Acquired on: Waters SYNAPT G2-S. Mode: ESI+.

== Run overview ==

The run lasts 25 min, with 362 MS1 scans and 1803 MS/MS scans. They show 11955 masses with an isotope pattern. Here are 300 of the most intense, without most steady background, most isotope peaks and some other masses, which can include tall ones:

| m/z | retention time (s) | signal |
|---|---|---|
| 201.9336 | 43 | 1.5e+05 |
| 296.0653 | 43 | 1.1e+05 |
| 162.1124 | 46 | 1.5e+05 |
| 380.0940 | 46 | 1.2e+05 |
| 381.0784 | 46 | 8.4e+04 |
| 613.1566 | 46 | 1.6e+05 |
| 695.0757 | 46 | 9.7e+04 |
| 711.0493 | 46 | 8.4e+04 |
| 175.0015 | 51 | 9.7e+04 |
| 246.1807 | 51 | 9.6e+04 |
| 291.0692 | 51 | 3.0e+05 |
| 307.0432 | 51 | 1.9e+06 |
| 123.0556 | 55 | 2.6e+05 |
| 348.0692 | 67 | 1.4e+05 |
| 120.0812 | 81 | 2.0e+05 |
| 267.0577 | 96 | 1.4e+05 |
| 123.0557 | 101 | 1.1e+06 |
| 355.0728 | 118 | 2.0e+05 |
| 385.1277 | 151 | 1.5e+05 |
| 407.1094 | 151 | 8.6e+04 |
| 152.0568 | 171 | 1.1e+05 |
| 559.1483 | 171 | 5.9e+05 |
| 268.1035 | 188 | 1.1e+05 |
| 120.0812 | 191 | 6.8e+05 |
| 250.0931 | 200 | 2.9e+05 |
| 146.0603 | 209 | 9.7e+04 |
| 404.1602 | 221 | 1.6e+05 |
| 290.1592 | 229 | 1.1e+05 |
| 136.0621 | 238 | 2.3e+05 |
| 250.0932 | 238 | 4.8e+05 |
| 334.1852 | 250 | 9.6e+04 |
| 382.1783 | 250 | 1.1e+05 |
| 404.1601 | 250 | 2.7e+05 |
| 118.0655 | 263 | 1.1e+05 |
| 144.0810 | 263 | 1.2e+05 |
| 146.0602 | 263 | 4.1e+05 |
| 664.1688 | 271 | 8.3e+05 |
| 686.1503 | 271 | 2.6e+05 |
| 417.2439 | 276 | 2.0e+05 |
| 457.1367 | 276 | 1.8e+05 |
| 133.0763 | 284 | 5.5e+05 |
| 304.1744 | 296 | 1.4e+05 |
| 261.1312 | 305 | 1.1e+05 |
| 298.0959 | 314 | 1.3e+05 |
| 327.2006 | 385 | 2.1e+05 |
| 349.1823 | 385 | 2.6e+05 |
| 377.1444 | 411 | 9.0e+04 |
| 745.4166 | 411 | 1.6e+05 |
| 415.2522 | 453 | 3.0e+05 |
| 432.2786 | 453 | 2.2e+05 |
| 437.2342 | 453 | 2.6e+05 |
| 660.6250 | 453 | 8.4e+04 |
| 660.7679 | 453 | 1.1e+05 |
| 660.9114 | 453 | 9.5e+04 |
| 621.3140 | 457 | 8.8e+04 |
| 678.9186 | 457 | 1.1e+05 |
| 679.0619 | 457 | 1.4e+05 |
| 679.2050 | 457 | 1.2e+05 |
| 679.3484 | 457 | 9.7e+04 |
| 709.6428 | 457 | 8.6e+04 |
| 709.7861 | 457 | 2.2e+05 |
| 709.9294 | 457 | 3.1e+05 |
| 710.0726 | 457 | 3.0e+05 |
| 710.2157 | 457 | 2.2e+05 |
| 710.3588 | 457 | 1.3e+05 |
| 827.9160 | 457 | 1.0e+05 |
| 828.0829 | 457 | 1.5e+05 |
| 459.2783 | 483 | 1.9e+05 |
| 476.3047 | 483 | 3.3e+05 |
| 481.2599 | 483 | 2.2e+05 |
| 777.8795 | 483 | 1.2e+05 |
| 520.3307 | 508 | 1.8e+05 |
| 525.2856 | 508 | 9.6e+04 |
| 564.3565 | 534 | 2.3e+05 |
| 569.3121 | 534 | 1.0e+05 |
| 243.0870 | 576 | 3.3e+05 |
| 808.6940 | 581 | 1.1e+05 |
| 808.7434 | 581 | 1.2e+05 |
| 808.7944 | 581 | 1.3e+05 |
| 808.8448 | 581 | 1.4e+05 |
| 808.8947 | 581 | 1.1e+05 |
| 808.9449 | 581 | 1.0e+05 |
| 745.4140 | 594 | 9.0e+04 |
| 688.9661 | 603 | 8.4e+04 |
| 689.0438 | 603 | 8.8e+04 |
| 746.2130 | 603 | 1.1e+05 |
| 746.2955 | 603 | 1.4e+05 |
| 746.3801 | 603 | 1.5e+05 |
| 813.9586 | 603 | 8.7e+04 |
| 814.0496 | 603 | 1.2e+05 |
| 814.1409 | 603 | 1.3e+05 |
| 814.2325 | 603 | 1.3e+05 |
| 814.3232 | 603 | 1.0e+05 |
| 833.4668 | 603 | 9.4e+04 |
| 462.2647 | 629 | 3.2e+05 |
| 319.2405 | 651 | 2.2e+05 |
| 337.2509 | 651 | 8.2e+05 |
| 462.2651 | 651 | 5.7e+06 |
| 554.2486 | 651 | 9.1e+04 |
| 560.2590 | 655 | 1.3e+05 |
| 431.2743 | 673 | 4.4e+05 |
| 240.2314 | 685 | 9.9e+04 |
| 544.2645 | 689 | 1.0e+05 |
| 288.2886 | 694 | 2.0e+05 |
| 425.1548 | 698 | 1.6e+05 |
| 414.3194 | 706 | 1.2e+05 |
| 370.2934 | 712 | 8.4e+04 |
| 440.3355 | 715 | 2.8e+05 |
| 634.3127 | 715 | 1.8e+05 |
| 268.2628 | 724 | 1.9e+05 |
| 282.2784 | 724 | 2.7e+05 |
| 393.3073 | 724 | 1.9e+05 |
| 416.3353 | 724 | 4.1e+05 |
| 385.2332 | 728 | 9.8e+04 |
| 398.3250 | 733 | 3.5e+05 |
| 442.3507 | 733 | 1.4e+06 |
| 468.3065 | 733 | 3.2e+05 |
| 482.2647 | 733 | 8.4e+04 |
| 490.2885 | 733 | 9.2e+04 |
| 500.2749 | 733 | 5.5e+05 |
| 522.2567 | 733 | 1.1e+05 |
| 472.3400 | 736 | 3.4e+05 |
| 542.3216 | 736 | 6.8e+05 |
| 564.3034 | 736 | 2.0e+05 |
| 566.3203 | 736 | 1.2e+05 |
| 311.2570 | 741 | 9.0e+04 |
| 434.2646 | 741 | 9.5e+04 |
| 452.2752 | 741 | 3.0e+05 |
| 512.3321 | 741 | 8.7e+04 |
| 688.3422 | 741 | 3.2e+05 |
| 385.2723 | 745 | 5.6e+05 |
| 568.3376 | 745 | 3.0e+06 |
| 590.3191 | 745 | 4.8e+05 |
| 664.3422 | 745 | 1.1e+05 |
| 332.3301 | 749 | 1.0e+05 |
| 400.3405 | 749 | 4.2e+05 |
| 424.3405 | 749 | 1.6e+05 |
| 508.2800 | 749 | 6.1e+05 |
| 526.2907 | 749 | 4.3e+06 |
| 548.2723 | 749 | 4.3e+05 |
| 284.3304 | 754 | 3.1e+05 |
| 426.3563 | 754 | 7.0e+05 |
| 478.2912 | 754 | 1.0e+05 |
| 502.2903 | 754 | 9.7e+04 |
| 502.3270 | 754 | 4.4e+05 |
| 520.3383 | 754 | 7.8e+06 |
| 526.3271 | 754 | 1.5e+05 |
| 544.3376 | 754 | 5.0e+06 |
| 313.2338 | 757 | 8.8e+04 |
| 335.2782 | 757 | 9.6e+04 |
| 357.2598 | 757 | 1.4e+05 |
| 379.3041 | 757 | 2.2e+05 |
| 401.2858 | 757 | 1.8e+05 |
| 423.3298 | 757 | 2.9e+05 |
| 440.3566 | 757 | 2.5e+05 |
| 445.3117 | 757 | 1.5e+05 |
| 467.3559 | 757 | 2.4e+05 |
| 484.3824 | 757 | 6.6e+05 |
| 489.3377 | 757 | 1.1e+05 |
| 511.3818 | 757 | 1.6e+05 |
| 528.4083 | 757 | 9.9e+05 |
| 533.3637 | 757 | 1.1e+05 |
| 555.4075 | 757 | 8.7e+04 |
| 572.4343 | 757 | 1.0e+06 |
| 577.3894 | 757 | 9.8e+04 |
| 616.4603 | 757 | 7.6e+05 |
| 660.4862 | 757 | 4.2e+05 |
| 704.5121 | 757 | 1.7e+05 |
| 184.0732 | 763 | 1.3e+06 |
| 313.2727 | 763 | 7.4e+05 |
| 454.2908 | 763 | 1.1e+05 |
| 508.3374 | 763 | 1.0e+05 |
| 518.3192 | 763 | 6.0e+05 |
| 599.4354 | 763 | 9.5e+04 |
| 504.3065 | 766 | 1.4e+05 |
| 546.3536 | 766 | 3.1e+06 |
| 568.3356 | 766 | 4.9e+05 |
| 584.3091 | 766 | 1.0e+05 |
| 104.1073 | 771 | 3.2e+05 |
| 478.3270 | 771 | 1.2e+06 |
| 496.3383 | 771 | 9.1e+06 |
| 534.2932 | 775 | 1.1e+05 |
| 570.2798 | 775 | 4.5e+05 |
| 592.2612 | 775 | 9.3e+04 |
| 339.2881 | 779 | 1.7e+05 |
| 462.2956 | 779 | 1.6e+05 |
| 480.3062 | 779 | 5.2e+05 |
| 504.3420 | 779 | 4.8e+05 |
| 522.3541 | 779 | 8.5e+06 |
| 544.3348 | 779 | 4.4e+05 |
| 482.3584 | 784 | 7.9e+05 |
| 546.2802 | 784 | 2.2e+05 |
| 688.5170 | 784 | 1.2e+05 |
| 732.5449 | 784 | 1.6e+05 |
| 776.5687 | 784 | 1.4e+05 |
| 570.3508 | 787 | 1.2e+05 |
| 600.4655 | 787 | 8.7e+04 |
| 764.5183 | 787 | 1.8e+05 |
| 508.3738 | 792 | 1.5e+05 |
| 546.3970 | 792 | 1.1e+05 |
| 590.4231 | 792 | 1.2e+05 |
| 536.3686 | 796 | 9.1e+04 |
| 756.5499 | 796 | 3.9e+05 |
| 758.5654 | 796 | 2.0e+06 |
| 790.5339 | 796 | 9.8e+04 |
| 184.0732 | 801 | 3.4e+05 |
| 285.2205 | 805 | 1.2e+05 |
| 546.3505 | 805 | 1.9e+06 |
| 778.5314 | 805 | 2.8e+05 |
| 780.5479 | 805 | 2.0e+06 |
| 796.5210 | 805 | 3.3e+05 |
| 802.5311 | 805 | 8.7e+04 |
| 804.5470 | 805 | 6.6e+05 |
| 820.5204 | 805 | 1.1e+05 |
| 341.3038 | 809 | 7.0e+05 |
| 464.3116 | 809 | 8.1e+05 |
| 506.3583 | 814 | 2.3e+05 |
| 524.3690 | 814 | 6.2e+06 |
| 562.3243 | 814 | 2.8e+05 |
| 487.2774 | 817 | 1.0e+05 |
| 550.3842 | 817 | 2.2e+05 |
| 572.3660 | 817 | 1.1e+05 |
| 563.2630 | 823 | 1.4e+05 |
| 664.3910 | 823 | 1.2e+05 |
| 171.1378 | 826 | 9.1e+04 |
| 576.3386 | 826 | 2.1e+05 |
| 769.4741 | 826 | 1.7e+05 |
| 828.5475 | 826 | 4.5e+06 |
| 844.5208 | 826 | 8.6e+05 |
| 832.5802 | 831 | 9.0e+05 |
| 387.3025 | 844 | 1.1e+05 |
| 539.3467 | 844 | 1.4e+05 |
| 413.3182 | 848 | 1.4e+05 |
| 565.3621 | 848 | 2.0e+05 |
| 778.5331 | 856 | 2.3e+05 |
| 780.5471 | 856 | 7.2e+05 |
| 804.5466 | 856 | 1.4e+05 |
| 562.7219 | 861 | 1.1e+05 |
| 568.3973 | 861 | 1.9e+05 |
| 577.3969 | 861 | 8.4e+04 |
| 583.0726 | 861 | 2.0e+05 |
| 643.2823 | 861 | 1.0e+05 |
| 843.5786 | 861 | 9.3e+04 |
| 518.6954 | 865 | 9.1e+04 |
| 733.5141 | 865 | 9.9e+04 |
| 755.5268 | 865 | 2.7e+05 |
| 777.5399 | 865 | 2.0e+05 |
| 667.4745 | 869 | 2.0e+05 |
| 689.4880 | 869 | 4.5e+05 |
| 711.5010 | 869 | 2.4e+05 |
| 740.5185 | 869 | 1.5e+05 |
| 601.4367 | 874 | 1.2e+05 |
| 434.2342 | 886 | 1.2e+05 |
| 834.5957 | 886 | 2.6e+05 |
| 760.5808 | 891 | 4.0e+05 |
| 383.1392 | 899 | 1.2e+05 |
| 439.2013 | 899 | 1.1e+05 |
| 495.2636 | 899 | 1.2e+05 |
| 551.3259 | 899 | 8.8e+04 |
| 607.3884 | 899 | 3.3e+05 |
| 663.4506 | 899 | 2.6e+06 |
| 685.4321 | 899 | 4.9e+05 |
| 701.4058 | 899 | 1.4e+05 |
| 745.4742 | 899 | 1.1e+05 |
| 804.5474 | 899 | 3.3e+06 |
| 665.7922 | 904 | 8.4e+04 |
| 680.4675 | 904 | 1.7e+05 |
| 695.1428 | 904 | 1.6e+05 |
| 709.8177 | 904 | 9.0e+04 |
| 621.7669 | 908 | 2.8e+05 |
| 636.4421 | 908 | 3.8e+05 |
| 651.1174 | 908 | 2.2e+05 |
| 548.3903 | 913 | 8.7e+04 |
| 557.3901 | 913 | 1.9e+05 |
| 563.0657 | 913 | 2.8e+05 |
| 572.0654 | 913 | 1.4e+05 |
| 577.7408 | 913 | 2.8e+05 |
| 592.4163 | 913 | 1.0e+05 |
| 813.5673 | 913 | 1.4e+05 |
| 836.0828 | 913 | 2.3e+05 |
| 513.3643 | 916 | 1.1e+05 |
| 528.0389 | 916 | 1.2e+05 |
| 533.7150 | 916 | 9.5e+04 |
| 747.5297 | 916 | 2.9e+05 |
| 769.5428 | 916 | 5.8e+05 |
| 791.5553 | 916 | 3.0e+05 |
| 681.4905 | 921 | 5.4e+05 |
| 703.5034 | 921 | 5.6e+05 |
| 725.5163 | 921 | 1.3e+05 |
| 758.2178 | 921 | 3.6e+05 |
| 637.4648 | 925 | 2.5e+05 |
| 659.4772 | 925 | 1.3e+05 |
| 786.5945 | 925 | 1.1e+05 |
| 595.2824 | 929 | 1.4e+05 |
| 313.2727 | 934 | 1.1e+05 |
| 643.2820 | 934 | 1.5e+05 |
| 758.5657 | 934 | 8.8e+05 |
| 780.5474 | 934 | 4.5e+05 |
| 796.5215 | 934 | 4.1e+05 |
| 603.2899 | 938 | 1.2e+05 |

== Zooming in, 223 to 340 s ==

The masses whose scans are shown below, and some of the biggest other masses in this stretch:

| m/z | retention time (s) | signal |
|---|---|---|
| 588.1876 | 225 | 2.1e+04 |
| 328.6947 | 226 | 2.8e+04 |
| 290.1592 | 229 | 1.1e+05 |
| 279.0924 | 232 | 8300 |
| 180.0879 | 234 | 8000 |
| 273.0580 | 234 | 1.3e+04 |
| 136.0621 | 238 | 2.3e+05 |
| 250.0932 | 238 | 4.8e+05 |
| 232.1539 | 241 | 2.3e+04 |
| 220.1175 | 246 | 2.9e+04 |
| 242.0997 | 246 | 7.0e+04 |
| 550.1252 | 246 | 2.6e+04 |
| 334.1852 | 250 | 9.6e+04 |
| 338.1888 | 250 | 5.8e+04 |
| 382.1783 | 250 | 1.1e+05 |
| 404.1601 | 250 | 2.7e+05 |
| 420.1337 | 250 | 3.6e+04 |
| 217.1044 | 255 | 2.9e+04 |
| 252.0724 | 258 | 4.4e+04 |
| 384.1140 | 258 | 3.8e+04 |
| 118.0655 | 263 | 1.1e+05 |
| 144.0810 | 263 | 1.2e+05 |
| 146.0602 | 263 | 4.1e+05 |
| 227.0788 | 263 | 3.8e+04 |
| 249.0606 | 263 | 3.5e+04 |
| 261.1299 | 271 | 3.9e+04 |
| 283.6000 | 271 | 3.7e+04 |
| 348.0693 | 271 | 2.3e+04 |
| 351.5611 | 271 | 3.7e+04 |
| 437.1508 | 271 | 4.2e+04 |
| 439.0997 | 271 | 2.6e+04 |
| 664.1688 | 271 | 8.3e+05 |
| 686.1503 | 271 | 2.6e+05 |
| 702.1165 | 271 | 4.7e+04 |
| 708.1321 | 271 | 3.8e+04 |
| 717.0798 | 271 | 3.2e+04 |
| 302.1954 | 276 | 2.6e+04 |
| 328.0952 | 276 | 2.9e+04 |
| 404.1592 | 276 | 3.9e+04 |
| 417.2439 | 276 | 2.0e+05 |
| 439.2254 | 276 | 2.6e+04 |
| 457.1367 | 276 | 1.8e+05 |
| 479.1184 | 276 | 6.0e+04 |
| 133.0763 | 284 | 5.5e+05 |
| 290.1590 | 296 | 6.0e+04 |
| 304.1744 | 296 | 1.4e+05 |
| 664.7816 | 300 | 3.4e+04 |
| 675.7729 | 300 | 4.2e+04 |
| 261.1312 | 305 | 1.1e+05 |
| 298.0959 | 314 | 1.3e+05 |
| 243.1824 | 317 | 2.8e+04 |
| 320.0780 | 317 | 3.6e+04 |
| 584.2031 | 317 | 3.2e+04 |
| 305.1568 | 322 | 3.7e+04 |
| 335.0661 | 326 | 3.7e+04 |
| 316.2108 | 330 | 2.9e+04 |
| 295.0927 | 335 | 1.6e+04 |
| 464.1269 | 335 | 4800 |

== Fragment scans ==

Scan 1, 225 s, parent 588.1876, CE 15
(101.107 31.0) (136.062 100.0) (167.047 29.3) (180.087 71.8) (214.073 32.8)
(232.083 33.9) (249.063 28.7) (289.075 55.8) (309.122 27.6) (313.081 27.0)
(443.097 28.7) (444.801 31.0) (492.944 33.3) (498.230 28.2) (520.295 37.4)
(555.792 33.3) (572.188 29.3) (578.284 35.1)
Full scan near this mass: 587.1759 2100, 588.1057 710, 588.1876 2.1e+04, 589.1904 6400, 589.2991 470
Likely formula C22H33N7O8S2 ([M+H]+, ion C22H34N7O8S2+). A better scan would help confirm this. Estimated probability 0.81.
Structure candidates for C22H33N7O8S2 [M+H]+, most likely first:
- CC(=C(CCO)SSCC(NC(=O)CCC(N)C(=O)O)C(=O)NCC(=O)O)N(C=O)Cc1cnc(C)nc1N (in silico) (0.12)
- other (0.88)
Peak assignments:
- m/z 101.107 C5H13N2+
- m/z 498.230 C20H32N7O8+ (C2H2S2 lost)

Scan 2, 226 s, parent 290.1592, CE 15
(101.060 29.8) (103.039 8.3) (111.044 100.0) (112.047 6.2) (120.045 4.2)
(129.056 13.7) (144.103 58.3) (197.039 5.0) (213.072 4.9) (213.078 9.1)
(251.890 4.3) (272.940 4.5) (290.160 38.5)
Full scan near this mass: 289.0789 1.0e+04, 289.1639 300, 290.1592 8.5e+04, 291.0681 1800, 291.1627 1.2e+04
Likely the lipid CAR 6:1;O2 (C13H23NO6, [M+H]+). Estimated probability 0.77.
Peak assignments:
- m/z 101.060 C5H9O2+
- m/z 103.039 C4H7O3+
- m/z 111.044 C6H7O2+
- m/z 120.045 C7H6NO+
- m/z 144.103 C7H14NO2+
- m/z 213.078 C10H13O5+
- m/z 290.160 precursor

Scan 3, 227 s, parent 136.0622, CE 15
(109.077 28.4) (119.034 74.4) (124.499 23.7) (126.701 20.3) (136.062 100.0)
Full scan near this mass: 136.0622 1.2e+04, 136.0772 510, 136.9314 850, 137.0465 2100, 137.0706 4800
Tentative composition C5H6N5+. A better scan would help confirm this. Estimated probability 0.81.
Peak assignments:
- m/z 119.034 C5H3N4+ (NH3 lost)
- m/z 136.062 precursor

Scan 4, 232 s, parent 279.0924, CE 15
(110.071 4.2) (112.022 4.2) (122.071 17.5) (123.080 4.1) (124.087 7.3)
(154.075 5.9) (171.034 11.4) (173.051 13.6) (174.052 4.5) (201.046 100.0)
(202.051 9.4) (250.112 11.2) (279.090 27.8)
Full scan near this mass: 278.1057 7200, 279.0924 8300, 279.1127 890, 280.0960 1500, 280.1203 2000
Tentatively Triphenylphosphine oxide, O=P(c1ccccc1)(c1ccccc1)c1ccccc1 (C18H15OP, [M+H]+). Estimated probability 0.54. Likely class: Benzene and substituted derivatives. A better scan would help confirm this.
Structure candidates for C18H15OP [M+H]+, most likely first:
- Triphenylphosphine oxide, O=P(c1ccccc1)(c1ccccc1)c1ccccc1 (0.54)
- other (0.46)
Peak assignments:
- m/z 201.046 C12H10OP+ (C6H6 lost)

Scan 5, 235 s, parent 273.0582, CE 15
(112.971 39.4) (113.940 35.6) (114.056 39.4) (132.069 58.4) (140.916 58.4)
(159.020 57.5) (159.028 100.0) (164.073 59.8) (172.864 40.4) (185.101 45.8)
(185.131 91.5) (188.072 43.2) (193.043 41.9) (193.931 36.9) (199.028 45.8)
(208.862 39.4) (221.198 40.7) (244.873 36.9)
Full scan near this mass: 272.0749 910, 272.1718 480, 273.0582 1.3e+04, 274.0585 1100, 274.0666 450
Composition C10H10N4NaO4+; not identified further. This ion alone may not settle the call. Much of the strong signal is not assigned to this ion.

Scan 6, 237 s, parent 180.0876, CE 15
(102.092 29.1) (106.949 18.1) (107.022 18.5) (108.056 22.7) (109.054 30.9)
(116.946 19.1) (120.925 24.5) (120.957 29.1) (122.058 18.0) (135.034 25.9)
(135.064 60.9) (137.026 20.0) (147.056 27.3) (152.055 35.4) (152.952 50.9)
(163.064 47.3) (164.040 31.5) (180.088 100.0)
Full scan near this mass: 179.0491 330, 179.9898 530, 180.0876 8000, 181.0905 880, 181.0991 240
Tentative composition C7H10N5O+. A better scan would help confirm this. Much of the strong signal is not assigned to this ion.

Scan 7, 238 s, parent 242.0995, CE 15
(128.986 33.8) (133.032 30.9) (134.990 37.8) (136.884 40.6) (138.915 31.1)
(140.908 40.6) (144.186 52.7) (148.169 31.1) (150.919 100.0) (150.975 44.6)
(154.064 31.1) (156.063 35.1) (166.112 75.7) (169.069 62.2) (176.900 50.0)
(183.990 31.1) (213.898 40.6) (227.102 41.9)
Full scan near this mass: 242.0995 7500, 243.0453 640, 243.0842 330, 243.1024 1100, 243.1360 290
Tentative composition C9H17NNaO5+. This ion alone may not settle the call. Much of the strong signal is not assigned to this ion.

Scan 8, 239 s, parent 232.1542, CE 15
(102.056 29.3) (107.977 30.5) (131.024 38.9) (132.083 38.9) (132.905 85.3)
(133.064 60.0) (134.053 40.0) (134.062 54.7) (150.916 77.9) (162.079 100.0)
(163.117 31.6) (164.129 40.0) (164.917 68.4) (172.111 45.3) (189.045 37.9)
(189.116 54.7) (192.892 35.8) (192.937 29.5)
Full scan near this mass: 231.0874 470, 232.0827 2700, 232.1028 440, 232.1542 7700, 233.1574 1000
Small ions: 164.129 C7H18NO3+, 102.056 C4H8NO2+. No formula scored well. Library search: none.

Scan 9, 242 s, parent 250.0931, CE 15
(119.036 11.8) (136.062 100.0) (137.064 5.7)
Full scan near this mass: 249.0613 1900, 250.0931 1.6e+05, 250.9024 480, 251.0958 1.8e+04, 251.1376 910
Tentative composition C10H12N5O3+. This ion alone may not settle the call. Estimated probability 0.66.
Peak assignments:
- m/z 119.036 C5H3N4+
- m/z 136.062 C5H6N5+

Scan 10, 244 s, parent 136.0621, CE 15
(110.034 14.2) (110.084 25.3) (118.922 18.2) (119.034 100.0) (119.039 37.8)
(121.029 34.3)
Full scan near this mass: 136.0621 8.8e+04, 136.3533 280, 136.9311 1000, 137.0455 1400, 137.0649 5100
Elutes with scan 9, which has this ion among its fragments, so it may be a piece formed before the scan. From this scan alone: Composition C5H6N5+; not identified further. A better scan would help confirm this.

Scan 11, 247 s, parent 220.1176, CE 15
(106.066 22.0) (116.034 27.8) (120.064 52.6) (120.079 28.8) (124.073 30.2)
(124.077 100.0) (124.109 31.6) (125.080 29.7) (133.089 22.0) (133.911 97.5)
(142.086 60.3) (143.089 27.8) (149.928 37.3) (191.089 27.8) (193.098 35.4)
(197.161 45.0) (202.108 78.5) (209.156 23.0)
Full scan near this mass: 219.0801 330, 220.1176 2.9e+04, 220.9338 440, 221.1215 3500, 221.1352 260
Tentative composition C9H18NO5+. Much of the strong signal is not assigned to this ion.

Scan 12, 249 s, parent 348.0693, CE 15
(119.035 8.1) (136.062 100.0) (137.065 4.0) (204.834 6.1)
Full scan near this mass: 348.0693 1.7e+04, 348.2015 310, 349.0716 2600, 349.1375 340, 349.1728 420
[M+H]+ of C10H14N5O7P; probably adenosine 5'-monophosphate, Nc1ncnc2c1ncn2C1OC(COP(=O)(O)O)C(O)C1O or a near isomer. Estimated probability 0.83.
Structure candidates for C10H14N5O7P [M+H]+, most likely first:
- adenosine 5'-monophosphate, Nc1ncnc2c1ncn2C1OC(COP(=O)(O)O)C(O)C1O (0.28)
- 3'-AMP, Nc1ncnc2c1ncn2C1OC(CO)C(OP(=O)(O)O)C1O (0.05)
- 2'-Adenylic acid, Nc1ncnc2c1ncn2C1OC(CO)C(O)C1OP(=O)(O)O (0.04)
- other (0.63)
Peak assignments:
- m/z 136.062 C5H6N5+

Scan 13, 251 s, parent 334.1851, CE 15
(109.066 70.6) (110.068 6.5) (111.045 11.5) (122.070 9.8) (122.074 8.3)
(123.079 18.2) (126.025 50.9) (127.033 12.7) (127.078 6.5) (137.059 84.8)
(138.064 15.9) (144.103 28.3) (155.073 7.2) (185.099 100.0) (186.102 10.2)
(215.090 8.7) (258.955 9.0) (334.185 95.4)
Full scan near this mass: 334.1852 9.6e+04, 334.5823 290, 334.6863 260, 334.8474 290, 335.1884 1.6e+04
Small ions: 111.045 C6H7O2+, 109.066 C7H9O+. No formula scored well. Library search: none.

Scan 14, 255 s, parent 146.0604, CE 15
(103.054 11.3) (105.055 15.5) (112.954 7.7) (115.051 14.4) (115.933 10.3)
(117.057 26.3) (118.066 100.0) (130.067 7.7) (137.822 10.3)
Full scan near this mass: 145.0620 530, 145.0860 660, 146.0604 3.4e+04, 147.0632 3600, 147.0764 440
Composition C9H8NO+; not identified further. A better scan would help confirm this. Estimated probability 0.95.
Peak assignments:
- m/z 103.054 C8H7+ (HNCO lost)
- m/z 117.057 C8H7N+•
- m/z 118.066 C8H8N+ (CO lost)

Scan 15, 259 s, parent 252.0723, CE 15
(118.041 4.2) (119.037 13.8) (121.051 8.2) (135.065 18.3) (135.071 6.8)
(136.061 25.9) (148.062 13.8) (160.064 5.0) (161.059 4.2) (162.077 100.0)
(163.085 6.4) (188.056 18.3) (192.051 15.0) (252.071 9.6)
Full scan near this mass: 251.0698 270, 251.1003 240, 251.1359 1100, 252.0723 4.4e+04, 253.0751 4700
Likely formula C9H9N5O4 ([M+H]+, ion C9H10N5O4+). Estimated probability 0.97.
Structure candidates for C9H9N5O4 [M+H]+, most likely first:
- 2-(9H-purin-6-ylamino)butanedioic acid, O=C(O)CC(Nc1ncnc2[nH]cnc12)C(=O)O (0.32)
- O=C(O)CC(N=c1ncnc2[nH][nH]cc1-2)C(=O)O (in silico) (0.04)
- other (0.64)
Peak assignments:
- m/z 118.041 C6H4N3+
- m/z 121.051 C5H5N4+
- m/z 162.077 C7H8N5+ (C2H2O4 lost)
- m/z 188.056 C8H6N5O+ (CH2O2 + H2O lost)
- m/z 192.051 C7H6N5O2+ (C2H4O2 lost)
- m/z 252.071 precursor

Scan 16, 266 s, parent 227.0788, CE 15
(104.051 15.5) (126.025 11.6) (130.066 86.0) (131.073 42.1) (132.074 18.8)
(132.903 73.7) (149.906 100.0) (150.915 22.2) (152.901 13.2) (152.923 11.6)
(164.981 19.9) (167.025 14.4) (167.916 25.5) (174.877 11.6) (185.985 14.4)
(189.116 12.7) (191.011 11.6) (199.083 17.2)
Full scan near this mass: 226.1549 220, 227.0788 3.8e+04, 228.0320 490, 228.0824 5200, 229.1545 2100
Tentative composition C11H12N2NaO2+. This ion alone may not settle the call. Much of the strong signal is not assigned to this ion.

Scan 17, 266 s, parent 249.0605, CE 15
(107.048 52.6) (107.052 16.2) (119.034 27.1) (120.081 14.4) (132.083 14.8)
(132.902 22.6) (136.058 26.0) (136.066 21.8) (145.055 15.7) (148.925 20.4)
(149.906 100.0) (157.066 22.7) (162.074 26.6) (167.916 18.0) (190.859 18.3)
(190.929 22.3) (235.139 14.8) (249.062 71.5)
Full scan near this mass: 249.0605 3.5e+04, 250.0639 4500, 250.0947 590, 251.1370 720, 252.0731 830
No formula scored well. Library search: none.

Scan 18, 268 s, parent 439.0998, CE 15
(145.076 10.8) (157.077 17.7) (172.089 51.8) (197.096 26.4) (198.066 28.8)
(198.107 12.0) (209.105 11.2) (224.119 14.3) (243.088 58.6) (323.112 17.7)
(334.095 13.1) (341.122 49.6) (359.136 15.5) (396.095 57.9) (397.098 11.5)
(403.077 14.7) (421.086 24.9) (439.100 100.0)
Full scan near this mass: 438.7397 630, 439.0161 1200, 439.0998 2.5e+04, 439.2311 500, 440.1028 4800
Likely formula C17H19N4O8P ([M+H]+, ion C17H20N4O8P+). Estimated probability 0.93.
Peak assignments:
- m/z 145.076 C9H9N2+
- m/z 157.077 C10H9N2+
- m/z 334.095 C15H17N3O4P+
- m/z 359.136 C17H19N4O5+ (HPO3 lost)
- m/z 396.095 C16H19N3O7P+ (HNCO lost)
- m/z 439.100 precursor

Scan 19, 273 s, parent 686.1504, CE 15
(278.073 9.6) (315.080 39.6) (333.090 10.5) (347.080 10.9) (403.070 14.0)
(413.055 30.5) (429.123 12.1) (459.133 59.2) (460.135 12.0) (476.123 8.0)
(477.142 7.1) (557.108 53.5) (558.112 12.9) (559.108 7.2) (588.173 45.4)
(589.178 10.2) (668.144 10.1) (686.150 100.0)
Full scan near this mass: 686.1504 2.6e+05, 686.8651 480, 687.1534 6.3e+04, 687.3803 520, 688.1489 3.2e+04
Mass differences fit H2O to 668.144, C5H7NO3 to 557.108. No formula scored well. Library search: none.

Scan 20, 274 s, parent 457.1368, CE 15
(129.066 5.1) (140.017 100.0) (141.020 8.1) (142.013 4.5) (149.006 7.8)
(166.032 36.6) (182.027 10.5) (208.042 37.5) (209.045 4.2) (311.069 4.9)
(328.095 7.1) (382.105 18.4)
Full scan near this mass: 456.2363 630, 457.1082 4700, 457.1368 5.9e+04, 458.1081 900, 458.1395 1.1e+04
[M+H]+ of C18H24N4O8S; a weak lead is acetaminophen glutathione conjugate, CC(=O)Nc1ccc(O)c(SCC(NC(=O)CCC(N)C(=O)O)C(=O)NCC(=O)O)c1 or something close to it. Estimated probability 0.53.
Structure candidates for C18H24N4O8S [M+H]+, most likely first:
- acetaminophen glutathione conjugate, CC(=O)Nc1ccc(O)c(SCC(NC(=O)CCC(N)C(=O)O)C(=O)NCC(=O)O)c1 (0.43)
- other (0.57)
Peak assignments:
- m/z 129.066 C5H9N2O2+
- m/z 140.017 C6H6NOS+
- m/z 149.006 C8H5OS+
- m/z 166.032 C8H8NOS+
- m/z 182.027 C8H8NO2S+
- m/z 208.042 C10H10NO2S+
- m/z 311.069 C13H15N2O5S+
- m/z 382.105 C16H20N3O6S+ (C2H5NO2 lost)

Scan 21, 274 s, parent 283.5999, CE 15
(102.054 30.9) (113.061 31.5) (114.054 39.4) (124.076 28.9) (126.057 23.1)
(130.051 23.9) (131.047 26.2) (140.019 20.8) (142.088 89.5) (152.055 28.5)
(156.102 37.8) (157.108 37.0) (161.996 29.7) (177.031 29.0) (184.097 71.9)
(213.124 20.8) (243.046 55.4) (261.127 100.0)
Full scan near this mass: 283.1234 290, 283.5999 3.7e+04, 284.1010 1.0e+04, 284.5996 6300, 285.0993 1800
Reads as multiply charged ion. This ion alone may not settle the call. Estimated probability 0.90.

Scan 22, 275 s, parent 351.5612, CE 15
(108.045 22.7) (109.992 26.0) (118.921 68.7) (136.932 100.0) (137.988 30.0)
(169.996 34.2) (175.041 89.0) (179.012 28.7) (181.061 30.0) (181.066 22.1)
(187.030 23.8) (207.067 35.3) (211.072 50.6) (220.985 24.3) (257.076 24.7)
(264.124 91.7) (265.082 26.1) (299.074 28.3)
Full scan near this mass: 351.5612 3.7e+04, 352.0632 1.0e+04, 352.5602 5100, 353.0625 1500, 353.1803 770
Small ions: 108.045 C6H6NO+. No formula scored well. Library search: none.

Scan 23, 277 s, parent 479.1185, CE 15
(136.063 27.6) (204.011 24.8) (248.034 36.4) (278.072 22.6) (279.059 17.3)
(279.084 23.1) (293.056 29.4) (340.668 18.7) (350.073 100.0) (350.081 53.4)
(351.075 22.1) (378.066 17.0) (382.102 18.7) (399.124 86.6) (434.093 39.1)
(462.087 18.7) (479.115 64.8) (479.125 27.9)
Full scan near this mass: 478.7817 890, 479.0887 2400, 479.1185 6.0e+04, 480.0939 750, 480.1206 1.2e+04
Comes out with scan 20, and the two masses fit one molecule, C18H24N4O8S, as [M+H]+ there and [M+Na]+ here. [M+Na]+ of C18H24N4O8S; a weak lead is acetaminophen glutathione conjugate, CC(=O)Nc1ccc(O)c(SCC(NC(=O)CCC(N)C(=O)O)C(=O)NCC(=O)O)c1 or something close to it. This ion alone may not settle the call. Estimated probability 0.69.
Peak assignments:
- m/z 136.063 C7H8N2O+•
- m/z 350.081 C15H16N3O5S+
- m/z 378.066 C17H16NO7S+
- m/z 399.124 C17H23N2O7S+ (CHN2NaO lost)
- m/z 479.125 precursor

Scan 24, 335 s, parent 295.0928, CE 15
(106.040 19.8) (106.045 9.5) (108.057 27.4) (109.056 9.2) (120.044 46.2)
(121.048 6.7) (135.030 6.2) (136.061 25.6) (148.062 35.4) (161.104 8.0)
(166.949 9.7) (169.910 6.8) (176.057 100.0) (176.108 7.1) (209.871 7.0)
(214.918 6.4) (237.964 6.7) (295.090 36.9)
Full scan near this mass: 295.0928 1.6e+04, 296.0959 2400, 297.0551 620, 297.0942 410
Composition C14H11N6O2+; not identified further. Estimated probability 0.97.
Peak assignments:
- m/z 106.040 C5H4N3+
- m/z 120.044 C7H6NO+
- m/z 135.030 C5H3N4O+
- m/z 136.061 C5H6N5+
- m/z 148.062 C6H6N5+
- m/z 176.057 C7H6N5O+

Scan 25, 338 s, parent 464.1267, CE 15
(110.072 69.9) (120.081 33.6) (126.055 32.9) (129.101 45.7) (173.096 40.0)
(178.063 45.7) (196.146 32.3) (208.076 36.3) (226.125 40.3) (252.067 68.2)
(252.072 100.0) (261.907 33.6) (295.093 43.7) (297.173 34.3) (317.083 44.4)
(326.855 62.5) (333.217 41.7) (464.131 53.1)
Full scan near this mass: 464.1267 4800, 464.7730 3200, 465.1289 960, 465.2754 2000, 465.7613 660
Tentatively folic acid, Nc1nc(=O)c2nc(CNc3ccc(C(=O)NC(CCC(=O)O)C(=O)O)cc3)cnc2[nH]1 (C19H19N7O6, [M+Na]+). Estimated probability 0.58. The spectrum may be mixed.
Structure candidates for C19H19N7O6 [M+Na]+, most likely first:
- folic acid, Nc1nc(=O)c2nc(CNc3ccc(C(=O)NC(CCC(=O)O)C(=O)O)cc3)cnc2[nH]1 (0.58)
- other (0.42)
Peak assignments:
- m/z 110.072 C5H8N3+
- m/z 120.081 C8H10N+
- m/z 126.055 C6H8NO2+
- m/z 173.096 C12H13O+
- m/z 178.063 C11H9NNa+
- m/z 317.083 C10H12N7NaO4+•
- m/z 464.131 precursor

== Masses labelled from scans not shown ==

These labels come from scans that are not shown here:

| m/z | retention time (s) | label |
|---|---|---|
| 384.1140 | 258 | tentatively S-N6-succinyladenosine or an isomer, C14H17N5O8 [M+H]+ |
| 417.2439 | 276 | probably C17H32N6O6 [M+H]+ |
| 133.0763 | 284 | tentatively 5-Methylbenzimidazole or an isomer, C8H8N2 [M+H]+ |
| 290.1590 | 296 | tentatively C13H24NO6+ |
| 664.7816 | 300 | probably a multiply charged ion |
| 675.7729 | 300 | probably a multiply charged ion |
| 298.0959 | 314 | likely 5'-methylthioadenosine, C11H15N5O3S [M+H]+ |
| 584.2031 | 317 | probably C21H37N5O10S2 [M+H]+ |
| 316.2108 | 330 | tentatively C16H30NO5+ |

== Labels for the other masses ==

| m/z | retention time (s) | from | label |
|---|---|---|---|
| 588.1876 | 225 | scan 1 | probably C22H33N7O8S2 [M+H]+ |
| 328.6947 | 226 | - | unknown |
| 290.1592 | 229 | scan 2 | likely CAR 6:1;O2, C13H23NO6 [M+H]+ |
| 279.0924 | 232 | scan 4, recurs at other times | tentatively Triphenylphosphine oxide, C18H15OP [M+H]+, usually a lab contaminant (perhaps background, or a peak's tail) |
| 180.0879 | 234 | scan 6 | tentatively C7H10N5O+ (the spectrum may be mixed) |
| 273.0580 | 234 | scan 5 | probably C10H10N4NaO4+ (the spectrum may be mixed) |
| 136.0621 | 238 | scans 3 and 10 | tentatively C5H6N5+ |
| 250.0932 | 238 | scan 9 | tentatively C10H12N5O3+ |
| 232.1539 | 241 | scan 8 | unknown |
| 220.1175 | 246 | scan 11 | tentatively C9H18NO5+ (the spectrum may be mixed) |
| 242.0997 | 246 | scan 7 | tentatively C9H17NNaO5+ (the spectrum may be mixed) |
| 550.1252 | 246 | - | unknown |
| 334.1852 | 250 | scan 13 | unknown |
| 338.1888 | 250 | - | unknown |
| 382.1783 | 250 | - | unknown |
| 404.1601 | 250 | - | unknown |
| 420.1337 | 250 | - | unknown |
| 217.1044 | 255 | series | likely a PEG-type polymer or detergent, one of a series with steps of C2H4O |
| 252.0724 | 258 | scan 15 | probably C9H9N5O4 [M+H]+ |
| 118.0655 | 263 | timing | probably an in-source fragment of the molecule that gives 146.0602 (C9H8NO+) |
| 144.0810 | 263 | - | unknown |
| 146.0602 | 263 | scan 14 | probably C9H8NO+ |
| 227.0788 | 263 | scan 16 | tentatively C11H12N2NaO2+ (the spectrum may be mixed) |
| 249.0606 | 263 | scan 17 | unknown |
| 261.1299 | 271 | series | likely a PEG-type polymer or detergent, one of a series with steps of C2H4O |
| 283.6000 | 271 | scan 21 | probably a multiply charged ion |
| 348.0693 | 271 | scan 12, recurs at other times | likely adenosine 5'-monophosphate or an isomer, C10H14N5O7P [M+H]+ (perhaps background, or a peak's tail) |
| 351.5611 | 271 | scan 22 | unknown |
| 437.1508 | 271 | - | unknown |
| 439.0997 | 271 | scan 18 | probably C17H19N4O8P [M+H]+ |
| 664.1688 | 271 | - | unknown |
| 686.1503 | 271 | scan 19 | unknown |
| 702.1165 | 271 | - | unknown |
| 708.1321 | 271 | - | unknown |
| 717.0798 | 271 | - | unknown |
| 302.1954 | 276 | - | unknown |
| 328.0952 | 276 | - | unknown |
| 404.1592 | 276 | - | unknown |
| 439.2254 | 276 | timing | probably [M+Na]+ of the molecule that gives 417.2439 (C17H32N6O6) |
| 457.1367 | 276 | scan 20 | tentatively acetaminophen glutathione conjugate or an isomer, C18H24N4O8S [M+H]+ |
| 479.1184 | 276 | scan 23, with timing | probably [M+Na]+ of the molecule that gives 457.1367 (tentatively acetaminophen glutathione conjugate or an isomer) |
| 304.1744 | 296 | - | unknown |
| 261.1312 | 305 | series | likely a PEG-type polymer or detergent, one of a series with steps of C2H4O |
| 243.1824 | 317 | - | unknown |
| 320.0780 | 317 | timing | probably [M+Na]+ of the molecule that gives 298.0959 (likely 5'-methylthioadenosine) |
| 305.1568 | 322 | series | likely a PEG-type polymer or detergent, one of a series with steps of C2H4O |
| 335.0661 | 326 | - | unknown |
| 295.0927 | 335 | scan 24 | C14H11N6O2+ |
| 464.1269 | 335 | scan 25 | tentatively folic acid, C19H19N7O6 [M+Na]+ (the spectrum may be mixed) |

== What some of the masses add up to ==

- At 276 s, 2 masses probably come from one molecule, tentatively acetaminophen glutathione conjugate or an isomer (C18H24N4O8S): 457.1367 [M+H]+ and 479.1184 [M+Na]+.
- At 276 s, 2 masses probably come from one molecule, C17H32N6O6: 417.2439 [M+H]+ and 439.2254 [M+Na]+.
- At 314 s, 2 masses probably come from one molecule, likely 5'-methylthioadenosine (C11H15N5O3S): 298.0959 [M+H]+ and 320.0780 [M+Na]+.